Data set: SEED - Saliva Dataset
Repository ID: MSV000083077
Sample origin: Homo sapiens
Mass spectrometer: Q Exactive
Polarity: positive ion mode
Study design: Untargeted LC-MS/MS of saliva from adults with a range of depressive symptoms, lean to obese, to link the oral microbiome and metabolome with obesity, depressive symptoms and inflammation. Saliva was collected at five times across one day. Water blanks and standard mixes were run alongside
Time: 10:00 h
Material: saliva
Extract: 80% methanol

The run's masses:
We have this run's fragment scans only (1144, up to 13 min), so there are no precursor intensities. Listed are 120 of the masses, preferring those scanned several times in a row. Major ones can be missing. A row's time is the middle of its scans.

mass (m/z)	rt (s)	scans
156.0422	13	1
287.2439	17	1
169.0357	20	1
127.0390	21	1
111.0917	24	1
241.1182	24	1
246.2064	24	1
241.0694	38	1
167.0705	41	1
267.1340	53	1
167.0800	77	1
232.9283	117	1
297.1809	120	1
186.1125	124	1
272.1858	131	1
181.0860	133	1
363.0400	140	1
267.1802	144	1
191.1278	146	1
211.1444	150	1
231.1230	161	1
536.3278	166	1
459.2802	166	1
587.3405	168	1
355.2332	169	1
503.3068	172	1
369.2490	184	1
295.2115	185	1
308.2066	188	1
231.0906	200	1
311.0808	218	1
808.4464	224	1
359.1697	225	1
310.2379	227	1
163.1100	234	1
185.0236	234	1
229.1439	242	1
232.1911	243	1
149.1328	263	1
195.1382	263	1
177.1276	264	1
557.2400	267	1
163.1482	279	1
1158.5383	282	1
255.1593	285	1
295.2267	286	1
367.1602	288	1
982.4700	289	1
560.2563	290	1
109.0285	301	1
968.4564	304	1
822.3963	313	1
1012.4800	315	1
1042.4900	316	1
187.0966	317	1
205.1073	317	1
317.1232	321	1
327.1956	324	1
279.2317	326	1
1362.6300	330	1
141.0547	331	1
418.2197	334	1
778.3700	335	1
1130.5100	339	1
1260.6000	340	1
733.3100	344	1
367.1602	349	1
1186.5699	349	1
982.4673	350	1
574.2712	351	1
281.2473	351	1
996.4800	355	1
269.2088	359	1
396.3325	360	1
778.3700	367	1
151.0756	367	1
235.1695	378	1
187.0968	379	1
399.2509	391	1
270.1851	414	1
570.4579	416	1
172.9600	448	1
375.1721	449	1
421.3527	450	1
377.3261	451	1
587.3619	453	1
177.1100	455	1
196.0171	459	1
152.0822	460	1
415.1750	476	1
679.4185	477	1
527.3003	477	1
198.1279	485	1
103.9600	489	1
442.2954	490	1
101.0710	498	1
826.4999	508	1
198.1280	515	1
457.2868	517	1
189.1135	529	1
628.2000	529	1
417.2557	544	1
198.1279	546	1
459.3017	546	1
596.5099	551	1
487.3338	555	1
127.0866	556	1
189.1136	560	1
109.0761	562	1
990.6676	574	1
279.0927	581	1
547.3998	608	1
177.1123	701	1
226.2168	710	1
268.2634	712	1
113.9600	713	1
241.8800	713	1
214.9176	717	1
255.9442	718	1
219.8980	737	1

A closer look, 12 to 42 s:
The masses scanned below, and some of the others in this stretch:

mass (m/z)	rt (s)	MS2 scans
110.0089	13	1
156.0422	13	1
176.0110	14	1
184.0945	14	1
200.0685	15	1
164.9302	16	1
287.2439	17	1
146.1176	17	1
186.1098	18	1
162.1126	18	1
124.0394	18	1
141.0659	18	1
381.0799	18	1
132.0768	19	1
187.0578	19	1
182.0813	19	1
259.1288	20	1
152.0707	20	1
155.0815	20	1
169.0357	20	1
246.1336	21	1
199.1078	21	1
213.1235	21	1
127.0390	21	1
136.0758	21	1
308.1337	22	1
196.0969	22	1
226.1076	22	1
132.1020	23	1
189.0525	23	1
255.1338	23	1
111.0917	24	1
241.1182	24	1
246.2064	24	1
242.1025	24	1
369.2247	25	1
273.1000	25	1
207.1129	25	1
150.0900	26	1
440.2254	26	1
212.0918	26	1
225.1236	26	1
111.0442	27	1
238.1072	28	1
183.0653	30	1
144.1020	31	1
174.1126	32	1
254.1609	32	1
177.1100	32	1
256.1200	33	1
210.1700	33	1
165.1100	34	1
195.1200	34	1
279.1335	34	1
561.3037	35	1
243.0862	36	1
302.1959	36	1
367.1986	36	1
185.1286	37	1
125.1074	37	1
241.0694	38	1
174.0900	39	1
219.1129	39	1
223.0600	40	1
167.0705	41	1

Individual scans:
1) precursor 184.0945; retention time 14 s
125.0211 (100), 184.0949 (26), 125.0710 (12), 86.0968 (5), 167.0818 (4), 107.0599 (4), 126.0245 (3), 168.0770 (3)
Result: Tentatively Carnitine, C[N+](C)(C)CC(O)CC(=O)O (C7H15NO3, [M+Na]+).
Peaks: 184.0949 C7H15NNaO3+ (precursor); 125.0211 C4H6NaO3+; 86.0968 C5H12N+
Chance of each structure: Carnitine, C[N+](C)(C)CC(O)CC(=O)O as [M+Na]+ (0.66); C[N+](C)(C)C(CO)CC(=O)[O-] as [M+Na]+ (in silico) (0.03); not listed (0.31)

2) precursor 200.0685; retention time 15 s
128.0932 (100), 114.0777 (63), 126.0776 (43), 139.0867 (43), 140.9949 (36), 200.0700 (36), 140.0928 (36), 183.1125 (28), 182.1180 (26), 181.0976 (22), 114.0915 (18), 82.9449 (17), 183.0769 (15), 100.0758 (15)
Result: Elutes with scan 1, and together they fit one molecule, C7H15NO3, as [M+Na]+ there and [M+K]+ here. The ion is then C7H15KNO3+.

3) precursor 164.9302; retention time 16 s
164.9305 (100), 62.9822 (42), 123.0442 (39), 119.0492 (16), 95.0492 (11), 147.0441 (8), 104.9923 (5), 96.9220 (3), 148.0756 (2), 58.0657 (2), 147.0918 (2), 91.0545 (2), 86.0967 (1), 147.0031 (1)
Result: Formula: undetermined. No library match.

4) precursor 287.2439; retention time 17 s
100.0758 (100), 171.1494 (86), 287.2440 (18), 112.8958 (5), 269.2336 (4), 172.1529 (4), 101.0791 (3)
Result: [M+H]+ of C14H30N4O2, probably N1,N12-Diacetylspermine, CC(=O)NCCCNCCCCNCCCNC(C)=O. Likely class: Carboximidic acids and derivatives.
Peaks: 287.2440 C14H31N4O2+ (precursor); 171.1494 C9H19N2O+ (*CCCCNCCCNC(C)=O); 100.0758 C5H10NO+ (*CCCNC(C)=O)
Chance of each structure for C14H30N4O2 [M+H]+: N1,N12-Diacetylspermine, CC(=O)NCCCNCCCCNCCCNC(C)=O (0.73); not listed (0.27)

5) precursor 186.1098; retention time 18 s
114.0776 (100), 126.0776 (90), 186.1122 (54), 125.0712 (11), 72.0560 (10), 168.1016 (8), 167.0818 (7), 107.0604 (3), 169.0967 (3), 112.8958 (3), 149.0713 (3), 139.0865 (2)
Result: Low-mass fragments fit 125.0712 C6H9N2O+. Formula: undetermined. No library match.

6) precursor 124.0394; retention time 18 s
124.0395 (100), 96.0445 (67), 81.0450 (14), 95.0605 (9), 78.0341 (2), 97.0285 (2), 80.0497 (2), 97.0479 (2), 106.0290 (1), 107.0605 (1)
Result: Ion C6H6NO2+, likely [M+H]+ of C6H5NO2; structure open.
Peaks: 124.0395 C6H6NO2+ (precursor); 96.0445 C5H6NO+
Chance of each structure for C6H5NO2 [M+H]+: 5-iminocyclohex-3-ene-1,2-dione, N=C1C=CC(=O)C(=O)C1 (0.06); 6-iminocyclohex-3-ene-1,2-dione, N=C1CC=CC(=O)C1=O (0.06); not listed (0.88)

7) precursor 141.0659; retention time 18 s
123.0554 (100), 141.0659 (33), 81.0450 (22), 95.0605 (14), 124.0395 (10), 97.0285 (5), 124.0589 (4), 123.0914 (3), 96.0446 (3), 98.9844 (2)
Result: Tentatively imidazole propionate, O=C(O)CCc1c[nH]cn1 (C6H8N2O2, [M+H]+). Likely class: Azoles.
Peaks: 141.0659 C6H9N2O2+ (precursor); 124.0395 C6H6NO2+; 123.0554 C6H7N2O+; 97.0285 C5H5O2+; 95.0605 C5H7N2+; 81.0450 C4H5N2+
Chance of each structure for C6H8N2O2 [M+H]+: imidazole propionate, O=C(O)CCc1c[nH]cn1 (0.52); 2-(1,2-dihydropyrazin-2-yl)acetic acid, O=C(O)CC1C=NC=CN1 (0.05); not listed (0.43)

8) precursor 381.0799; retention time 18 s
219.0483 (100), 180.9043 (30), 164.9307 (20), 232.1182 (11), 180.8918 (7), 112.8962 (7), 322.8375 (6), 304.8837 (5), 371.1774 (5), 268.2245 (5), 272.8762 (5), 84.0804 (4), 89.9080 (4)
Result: Likely inorganic or metal-containing ion. A better scan would help confirm this.

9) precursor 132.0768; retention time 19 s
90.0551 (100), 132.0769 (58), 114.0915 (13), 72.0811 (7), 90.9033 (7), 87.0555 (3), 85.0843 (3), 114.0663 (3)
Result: [M+H]+ of C4H9N3O2, probably Creatine, CN(CC(=O)O)C(=N)N. Likely class: Carboxylic acids and derivatives.
Peaks: 132.0769 C4H10N3O2+ (precursor); 90.0551 C3H8NO2+
Chance of each structure for C4H9N3O2 [M+H]+: Creatine, CN(CC(=O)O)C(=N)N (0.82); not listed (0.18)

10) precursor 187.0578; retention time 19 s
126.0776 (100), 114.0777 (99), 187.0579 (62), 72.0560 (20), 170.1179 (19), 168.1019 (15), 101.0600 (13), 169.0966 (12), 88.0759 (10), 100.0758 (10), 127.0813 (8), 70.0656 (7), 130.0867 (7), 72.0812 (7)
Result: Best ion formula, uncertain: C6H12NaO5+. This ion alone may not settle the call. Some main peaks are unassigned, so the spectrum may be mixed.

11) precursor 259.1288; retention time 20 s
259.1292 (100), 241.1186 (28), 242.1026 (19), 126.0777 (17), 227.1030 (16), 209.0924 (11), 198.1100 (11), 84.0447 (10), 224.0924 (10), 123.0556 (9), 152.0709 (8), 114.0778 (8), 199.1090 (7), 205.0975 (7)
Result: Ion C11H19N2O5+, likely [M+H]+ of C11H18N2O5; structure open.
Peaks: 259.1292 C11H19N2O5+ (precursor); 242.1026 C11H16NO5+; 241.1186 C11H17N2O4+; 227.1030 C10H15N2O4+; 224.0924 C11H14NO4+; 209.0924 C10H13N2O3+; 205.0975 C11H13N2O2+; 199.1090 C9H15N2O3+; 152.0709 C8H10NO2+; 123.0556 C6H7N2O+; 84.0447 C4H6NO+

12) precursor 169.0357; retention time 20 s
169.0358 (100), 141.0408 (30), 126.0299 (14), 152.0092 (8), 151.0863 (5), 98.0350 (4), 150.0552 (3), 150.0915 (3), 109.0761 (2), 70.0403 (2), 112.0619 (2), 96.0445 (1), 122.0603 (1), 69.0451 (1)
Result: [M+H]+ of C5H4N4O3, probably Uric acid, O=c1[nH]c(=O)c2[nH]c(O)nc2[nH]1. Likely class: Imidazopyrimidines.
Peaks: 169.0358 C5H5N4O3+ (precursor); 141.0408 C4H5N4O2+; 126.0299 C4H4N3O2+; 98.0350 C3H4N3O+; 69.0451 C3H5N2+
Chance of each structure for C5H4N4O3 [M+H]+: Uric acid, O=c1[nH]c(=O)c2[nH]c(O)nc2[nH]1 (0.86); 2,4-dihydro-1H-pyrazolo[4,3-d]pyrimidine-3,5,7-trione, O=c1[nH]c(=O)c2[nH][nH]c(=O)c2[nH]1 (0.04); not listed (0.10)

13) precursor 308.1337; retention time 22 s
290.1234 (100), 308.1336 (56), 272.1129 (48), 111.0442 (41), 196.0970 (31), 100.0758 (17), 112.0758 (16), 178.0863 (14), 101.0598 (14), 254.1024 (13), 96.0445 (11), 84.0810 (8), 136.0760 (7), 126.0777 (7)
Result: Ion C12H22NO8+, likely [M+H]+ of C12H21NO8; structure open. A better scan would help confirm this.
Peaks: 308.1336 C12H22NO8+ (precursor); 290.1234 C12H20NO7+; 272.1129 C12H18NO6+; 254.1024 C12H16NO5+; 196.0970 C10H14NO3+; 178.0863 C10H12NO2+; 136.0760 C8H10NO+; 112.0758 C6H10NO+; 111.0442 C6H7O2+; 101.0598 C5H9O2+; 100.0758 C5H10NO+; 96.0445 C5H6NO+; 84.0810 C5H10N+

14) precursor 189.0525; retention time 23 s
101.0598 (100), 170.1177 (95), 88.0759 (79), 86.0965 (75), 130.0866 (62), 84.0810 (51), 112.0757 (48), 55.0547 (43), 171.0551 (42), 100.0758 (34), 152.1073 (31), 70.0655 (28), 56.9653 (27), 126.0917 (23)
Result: Low-mass fragments fit 112.0757 C6H10NO+, 101.0598 C5H9O2+, 100.0758 C5H10NO+, 84.0810 C5H10N+, 70.0655 C4H8N+, 55.0547 C4H7+. Commonly read as 84.0810 (lysine or pipecolate immonium), 70.0655 (proline immonium), though other structures fit. Formula: undetermined. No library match.

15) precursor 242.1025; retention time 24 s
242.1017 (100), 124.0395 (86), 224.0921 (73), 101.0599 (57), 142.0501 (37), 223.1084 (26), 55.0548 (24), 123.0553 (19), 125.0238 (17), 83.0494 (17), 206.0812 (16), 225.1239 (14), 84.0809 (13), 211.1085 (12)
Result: Elutes with scan 11, and the two masses fit one molecule, C11H18N2O5, as [M+H]+ there and [M+H-NH3]+ here. The ion is then C11H16NO5+.
Peaks: 242.1017 C11H16NO5+ (precursor); 224.0921 C11H14NO4+; 206.0812 C11H12NO3+; 142.0501 C6H8NO3+; 125.0238 C6H5O3+; 124.0395 C6H6NO2+; 101.0599 C5H9O2+; 84.0809 C5H10N+; 83.0494 C5H7O+; 55.0548 C4H7+

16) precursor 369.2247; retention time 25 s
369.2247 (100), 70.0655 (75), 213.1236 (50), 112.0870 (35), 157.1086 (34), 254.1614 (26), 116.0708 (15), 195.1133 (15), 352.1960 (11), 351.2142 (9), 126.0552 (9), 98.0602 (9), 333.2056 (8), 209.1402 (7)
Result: Likely H-arg-pro-pro-oh sulfate salt, NC(N)=NCCCC(N)C(=O)N1CCCC1C(=O)N1CCCC1C(=O)O or a close isomer (C16H28N6O4, [M+H]+). Likely class: Polypeptides.
Peaks: 369.2247 C16H29N6O4+ (precursor); 351.2142 C16H27N6O3+; 254.1614 C11H20N5O2+; 213.1236 C10H17N2O3+; 209.1402 C10H17N4O+; 195.1133 C10H15N2O2+; 157.1086 C6H13N4O+; 126.0552 C6H8NO2+; 116.0708 C5H10NO2+; 112.0870 C5H10N3+; 98.0602 C5H8NO+; 70.0655 C4H8N+

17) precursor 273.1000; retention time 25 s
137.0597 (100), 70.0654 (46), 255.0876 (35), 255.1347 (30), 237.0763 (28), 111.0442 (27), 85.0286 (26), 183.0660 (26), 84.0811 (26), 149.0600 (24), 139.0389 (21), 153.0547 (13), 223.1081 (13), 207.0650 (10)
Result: Low-mass fragments fit 153.0547 C8H9O3+, 111.0442 C6H7O2+, 85.0286 C4H5O2+, 84.0811 C5H10N+, 70.0654 C4H8N+. Commonly read as 84.0811 (lysine or pipecolate immonium), 70.0654 (proline immonium), though other structures fit. Formula: undetermined. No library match.

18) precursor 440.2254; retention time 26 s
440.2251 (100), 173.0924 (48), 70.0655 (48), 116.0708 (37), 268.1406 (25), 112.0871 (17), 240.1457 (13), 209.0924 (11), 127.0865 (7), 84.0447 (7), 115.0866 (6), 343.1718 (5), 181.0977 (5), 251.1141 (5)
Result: Ion C18H30N7O6+, likely [M+H]+ of C18H29N7O6; structure open. Likely class: Polypeptides.
Peaks: 440.2251 C18H30N7O6+ (precursor); 343.1718 C13H23N6O5+; 268.1406 C11H18N5O3+; 251.1141 C11H15N4O3+; 209.0924 C10H13N2O3+; 181.0977 C9H13N2O2+; 173.0924 C7H13N2O3+; 127.0865 C6H11N2O+; 116.0708 C5H10NO2+; 115.0866 C5H11N2O+; 112.0871 C5H10N3+; 84.0447 C4H6NO+; 70.0655 C4H8N+
Chance of each structure for C18H29N7O6 [M+H]+: N=C(N)NCCCC(NC(=O)C1CCC(=O)N1)C(=O)NCC(=O)N1CCCC1C(=O)O (in silico) (0.21); not listed (0.79)

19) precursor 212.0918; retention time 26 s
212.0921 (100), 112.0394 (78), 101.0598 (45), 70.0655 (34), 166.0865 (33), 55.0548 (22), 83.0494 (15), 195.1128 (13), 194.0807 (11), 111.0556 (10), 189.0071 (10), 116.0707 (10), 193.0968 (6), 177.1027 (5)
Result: Ion C10H14NO4+, likely [M+H]+ of C10H13NO4; structure open.
Peaks: 212.0921 C10H14NO4+ (precursor); 194.0807 C10H12NO3+; 166.0865 C9H12NO2+; 116.0707 C5H10NO2+; 112.0394 C5H6NO2+; 101.0598 C5H9O2+; 83.0494 C5H7O+; 70.0655 C4H8N+; 55.0548 C4H7+

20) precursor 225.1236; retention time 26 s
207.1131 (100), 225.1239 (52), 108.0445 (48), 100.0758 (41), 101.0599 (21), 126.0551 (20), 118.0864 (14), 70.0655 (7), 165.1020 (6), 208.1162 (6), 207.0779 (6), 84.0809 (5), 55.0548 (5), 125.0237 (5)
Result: Ion formula C11H17N2O3+; adduct and structure open.
Peaks: 225.1239 C11H17N2O3+ (precursor); 207.1131 C11H15N2O2+; 165.1020 C9H13N2O+; 126.0551 C6H8NO2+; 125.0237 C6H5O3+; 118.0864 C5H12NO2+; 108.0445 C6H6NO+; 101.0599 C5H9O2+; 100.0758 C5H10NO+; 84.0809 C5H10N+; 70.0655 C4H8N+; 55.0548 C4H7+

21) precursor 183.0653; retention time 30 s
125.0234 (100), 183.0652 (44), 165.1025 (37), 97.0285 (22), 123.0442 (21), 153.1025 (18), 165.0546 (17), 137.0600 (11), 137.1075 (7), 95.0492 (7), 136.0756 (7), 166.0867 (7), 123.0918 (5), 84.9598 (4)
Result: Ion C9H11O4+, likely [M+H]+ of C9H10O4; structure open.
Peaks: 183.0652 C9H11O4+ (precursor); 165.0546 C9H9O3+; 137.0600 C8H9O2+; 125.0234 C6H5O3+; 123.0442 C7H7O2+; 97.0285 C5H5O2+; 95.0492 C6H7O+

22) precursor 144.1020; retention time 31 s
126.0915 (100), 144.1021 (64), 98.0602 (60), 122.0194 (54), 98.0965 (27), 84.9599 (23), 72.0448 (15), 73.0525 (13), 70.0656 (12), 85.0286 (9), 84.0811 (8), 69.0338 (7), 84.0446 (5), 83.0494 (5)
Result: Ion formula C7H14NO2+; adduct and structure open.
Peaks: 144.1021 C7H14NO2+ (precursor); 126.0915 C7H12NO+; 98.0965 C6H12N+; 98.0602 C5H8NO+; 85.0286 C4H5O2+; 84.0811 C5H10N+; 84.0446 C4H6NO+; 83.0494 C5H7O+; 72.0448 C3H6NO+; 70.0656 C4H8N+; 69.0338 C4H5O+

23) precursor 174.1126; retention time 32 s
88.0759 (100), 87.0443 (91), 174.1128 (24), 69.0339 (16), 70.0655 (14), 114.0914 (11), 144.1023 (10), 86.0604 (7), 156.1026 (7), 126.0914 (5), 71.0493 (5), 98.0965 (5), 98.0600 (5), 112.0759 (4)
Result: Level 3: related to the [M+H]+ ion of 3-hydroxybutyroyl alanine, CC(O)CC(=O)NC(C)C(=O)O, with +CH2 -O (-1.9793 Da). Formula C8H15NO3, [M+H]+. The formula is firmer than the structure.
Peaks: 174.1128 C8H16NO3+ (precursor); 156.1026 C8H14NO2+; 114.0914 C6H12NO+; 98.0600 C5H8NO+; 88.0759 C4H10NO+; 87.0443 C4H7O2+; 86.0604 C4H8NO+; 69.0339 C4H5O+

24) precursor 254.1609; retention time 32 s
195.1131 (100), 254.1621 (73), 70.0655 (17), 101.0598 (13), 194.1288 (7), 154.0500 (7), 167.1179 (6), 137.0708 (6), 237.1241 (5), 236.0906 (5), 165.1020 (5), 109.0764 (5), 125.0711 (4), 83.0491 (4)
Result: Ion C11H20N5O2+, likely [M+H]+ of C11H19N5O2; structure open. Likely class: Carboxylic acids and derivatives.
Peaks: 254.1621 C11H20N5O2+ (precursor); 195.1131 C10H15N2O2+; 194.1288 C10H16N3O+; 167.1179 C9H15N2O+; 165.1020 C9H13N2O+; 137.0708 C7H9N2O+; 125.0711 C6H9N2O+; 109.0764 C6H9N2+; 101.0598 C5H9O2+; 83.0491 C5H7O+; 70.0655 C4H8N+
Chance of each structure for C11H19N5O2 [M+H]+: Verpacamide A, NC(N)=NCCCC1NC(=O)C2CCCN2C1=O (0.48); not listed (0.52)

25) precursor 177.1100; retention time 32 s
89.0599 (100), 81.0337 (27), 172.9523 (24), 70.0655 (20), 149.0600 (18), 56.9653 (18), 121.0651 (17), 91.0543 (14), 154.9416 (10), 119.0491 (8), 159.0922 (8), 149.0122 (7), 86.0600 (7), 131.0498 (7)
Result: Possibly a dimer of the ion at 89.0599. Low-mass fragments fit 70.0655 C4H8N+. Commonly read as 70.0655 (proline immonium), though other structures fit. Formula: undetermined. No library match.

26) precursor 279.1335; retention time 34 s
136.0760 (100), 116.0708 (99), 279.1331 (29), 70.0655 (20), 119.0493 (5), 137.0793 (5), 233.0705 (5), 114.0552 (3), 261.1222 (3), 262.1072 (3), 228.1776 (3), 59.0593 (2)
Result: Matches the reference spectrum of tyrosyl-proline. Formula C14H18N2O4, ion [M+H]+, structure NC(Cc1ccc(O)cc1)C(=O)N1CCCC1C(=O)O. Belongs to Carboxylic acids and derivatives.
Peaks: 279.1331 C14H19N2O4+ (precursor); 262.1072 C14H16NO4+; 136.0760 C8H10NO+ tyrosine immonium; 119.0493 C8H7O+; 116.0708 C5H10NO2+ (*N1CCCC1C(=O)O); 114.0552 C5H8NO2+ (*N1CCCC1C(=O)O); 70.0655 C4H8N+ pyrrolinium (proline/pyrrolidine immonium)

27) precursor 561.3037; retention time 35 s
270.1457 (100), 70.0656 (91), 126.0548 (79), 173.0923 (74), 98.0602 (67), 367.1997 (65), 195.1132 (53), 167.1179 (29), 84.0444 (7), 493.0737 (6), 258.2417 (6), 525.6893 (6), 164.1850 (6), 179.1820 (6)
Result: Ion C27H41N6O7+, likely [M+H]+ of C27H40N6O7; structure open. Likely class: Polypeptides.
Peaks: 270.1457 C12H20N3O4+; 195.1132 C10H15N2O2+; 173.0923 C7H13N2O3+; 167.1179 C9H15N2O+; 126.0548 C6H8NO2+; 98.0602 C5H8NO+; 84.0444 C4H6NO+; 70.0656 C4H8N+
Chance of each structure for C27H40N6O7 [M+H]+: O=C(O)CNC(=O)C1CCCN1C(=O)C1CCCN1C(=O)C1CCCN1C(=O)C1CCCN1C(=O)C1CCCN1 (in silico) (0.20); O=C(O)C1CCCN1C(=O)CNC(=O)C1CCCN1C(=O)C1CCCN1C(=O)C1CCCN1C(=O)C1CCCN1 (in silico) (0.03); not listed (0.77)

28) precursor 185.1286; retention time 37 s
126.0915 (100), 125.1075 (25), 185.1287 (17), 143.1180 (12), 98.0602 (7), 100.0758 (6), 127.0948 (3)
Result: Ion formula C9H17N2O2+; adduct and structure open. Likely class: Pyrrolidines.
Peaks: 185.1287 C9H17N2O2+ (precursor); 143.1180 C7H15N2O+; 126.0915 C7H12NO+; 125.1075 C7H13N2+; 100.0758 C5H10NO+; 98.0602 C5H8NO+

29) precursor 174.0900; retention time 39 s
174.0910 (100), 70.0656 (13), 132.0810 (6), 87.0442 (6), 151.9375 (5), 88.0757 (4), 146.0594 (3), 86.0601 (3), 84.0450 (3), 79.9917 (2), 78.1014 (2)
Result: Precursor loses C2H4 to 146.0594. Low-mass fragments fit 132.0810 C9H10N+, 86.0601 C4H8NO+, 84.0450 C4H6NO+, 70.0656 C4H8N+. Commonly read as 84.0450 (glutamate or glutamine fragment), 70.0656 (proline immonium), though other structures fit. Formula: undetermined. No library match.

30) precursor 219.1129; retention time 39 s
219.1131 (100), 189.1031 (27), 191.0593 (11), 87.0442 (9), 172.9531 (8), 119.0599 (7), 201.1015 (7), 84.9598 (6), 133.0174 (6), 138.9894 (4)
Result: Ion formula C12H15N2O2+; adduct and structure open.
Peaks: 219.1131 C12H15N2O2+ (precursor); 189.1031 C11H13N2O+; 119.0599 C7H7N2+; 87.0442 C4H7O2+

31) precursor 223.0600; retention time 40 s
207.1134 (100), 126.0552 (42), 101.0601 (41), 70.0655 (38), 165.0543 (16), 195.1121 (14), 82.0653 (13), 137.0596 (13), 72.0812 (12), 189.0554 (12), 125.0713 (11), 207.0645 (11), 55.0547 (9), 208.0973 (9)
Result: Precursor loses C3H2O3 to 137.0596. Low-mass fragments fit 101.0601 C5H9O2+, 72.0812 C4H10N+, 70.0655 C4H8N+, 55.0547 C4H7+. Commonly read as 70.0655 (proline immonium), though other structures fit. Formula: undetermined. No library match.

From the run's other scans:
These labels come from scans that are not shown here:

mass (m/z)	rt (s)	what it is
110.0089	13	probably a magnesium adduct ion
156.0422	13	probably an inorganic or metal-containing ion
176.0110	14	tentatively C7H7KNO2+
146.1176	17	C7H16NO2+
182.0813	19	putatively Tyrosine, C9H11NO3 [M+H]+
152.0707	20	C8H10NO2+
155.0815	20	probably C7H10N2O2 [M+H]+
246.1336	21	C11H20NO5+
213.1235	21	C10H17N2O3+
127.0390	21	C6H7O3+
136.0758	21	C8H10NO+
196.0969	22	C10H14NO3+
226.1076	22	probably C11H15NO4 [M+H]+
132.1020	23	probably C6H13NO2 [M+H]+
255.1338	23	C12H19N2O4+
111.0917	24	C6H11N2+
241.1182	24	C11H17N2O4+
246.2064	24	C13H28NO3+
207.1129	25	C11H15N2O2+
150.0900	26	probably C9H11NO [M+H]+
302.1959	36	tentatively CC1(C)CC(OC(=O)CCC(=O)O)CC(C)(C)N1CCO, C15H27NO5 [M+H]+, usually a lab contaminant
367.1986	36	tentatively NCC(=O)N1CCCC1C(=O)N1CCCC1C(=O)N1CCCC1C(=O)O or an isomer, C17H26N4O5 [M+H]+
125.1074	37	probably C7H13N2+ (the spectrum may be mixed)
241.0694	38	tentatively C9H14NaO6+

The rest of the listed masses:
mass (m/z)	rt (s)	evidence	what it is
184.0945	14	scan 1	tentatively Carnitine, C7H15NO3 [M+Na]+
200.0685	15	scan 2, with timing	probably [M+K]+ of the molecule that gives 184.0945 (tentatively Carnitine)
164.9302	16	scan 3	unknown
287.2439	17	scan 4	likely N1,N12-Diacetylspermine, C14H30N4O2 [M+H]+
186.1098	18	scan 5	unknown
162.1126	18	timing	probably [M+H]+ of the molecule that gives 184.0945 (tentatively Carnitine)
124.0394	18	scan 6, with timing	probably [M+H-NH3]+ of the molecule that gives 141.0659 (tentatively imidazole propionate)
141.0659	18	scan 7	tentatively imidazole propionate, C6H8N2O2 [M+H]+
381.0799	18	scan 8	probably an inorganic or metal-containing ion
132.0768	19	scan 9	likely Creatine, C4H9N3O2 [M+H]+
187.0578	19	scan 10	tentatively C6H12NaO5+ (the spectrum may be mixed)
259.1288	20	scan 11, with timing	probably [M+NH4]+ of the molecule that gives 242.1025 (C11H15NO5)
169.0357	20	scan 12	likely Uric acid, C5H4N4O3 [M+H]+
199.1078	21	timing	probably [M+NH4]+ of the molecule that gives 182.0813 (putatively Tyrosine)
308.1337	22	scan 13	probably C12H21NO8 [M+H]+
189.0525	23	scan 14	unknown
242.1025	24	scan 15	probably C11H15NO5 [M+H]+
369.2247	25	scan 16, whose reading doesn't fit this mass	unknown
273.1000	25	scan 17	unknown
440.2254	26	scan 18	probably C18H29N7O6 [M+H]+
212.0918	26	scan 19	probably C10H13NO4 [M+H]+
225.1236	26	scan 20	C11H17N2O3+
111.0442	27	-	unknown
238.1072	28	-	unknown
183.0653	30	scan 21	probably C9H10O4 [M+H]+
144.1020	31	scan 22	C7H14NO2+
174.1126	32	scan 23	probably C8H15NO3 [M+H]+
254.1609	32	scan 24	probably C11H19N5O2 [M+H]+
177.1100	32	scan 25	unknown
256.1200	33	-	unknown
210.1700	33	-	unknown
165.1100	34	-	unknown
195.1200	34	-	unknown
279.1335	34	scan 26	putatively tyrosyl-proline, C14H18N2O4 [M+H]+
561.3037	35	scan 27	probably C27H40N6O7 [M+H]+
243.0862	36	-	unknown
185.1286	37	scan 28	C9H17N2O2+
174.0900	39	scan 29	unknown
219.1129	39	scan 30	C12H15N2O2+
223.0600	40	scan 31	unknown
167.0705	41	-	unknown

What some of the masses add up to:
- At 14 s, 3 masses probably come from one molecule, tentatively Carnitine (C7H15NO3): 184.0945 [M+Na]+, 162.1126 [M+H]+ and 200.0685 [M+K]+.
- At 18 s, 2 masses probably come from one molecule, tentatively imidazole propionate (C6H8N2O2): 141.0659 [M+H]+ and 124.0394 [M+H-NH3]+.
- At 19 s, 2 masses probably come from one molecule, putatively Tyrosine (C9H11NO3): 182.0813 [M+H]+ and 199.1078 [M+NH4]+.
- At 24 s, 2 masses probably come from one molecule, C11H15NO5: 242.1025 [M+H]+ and 259.1288 [M+NH4]+.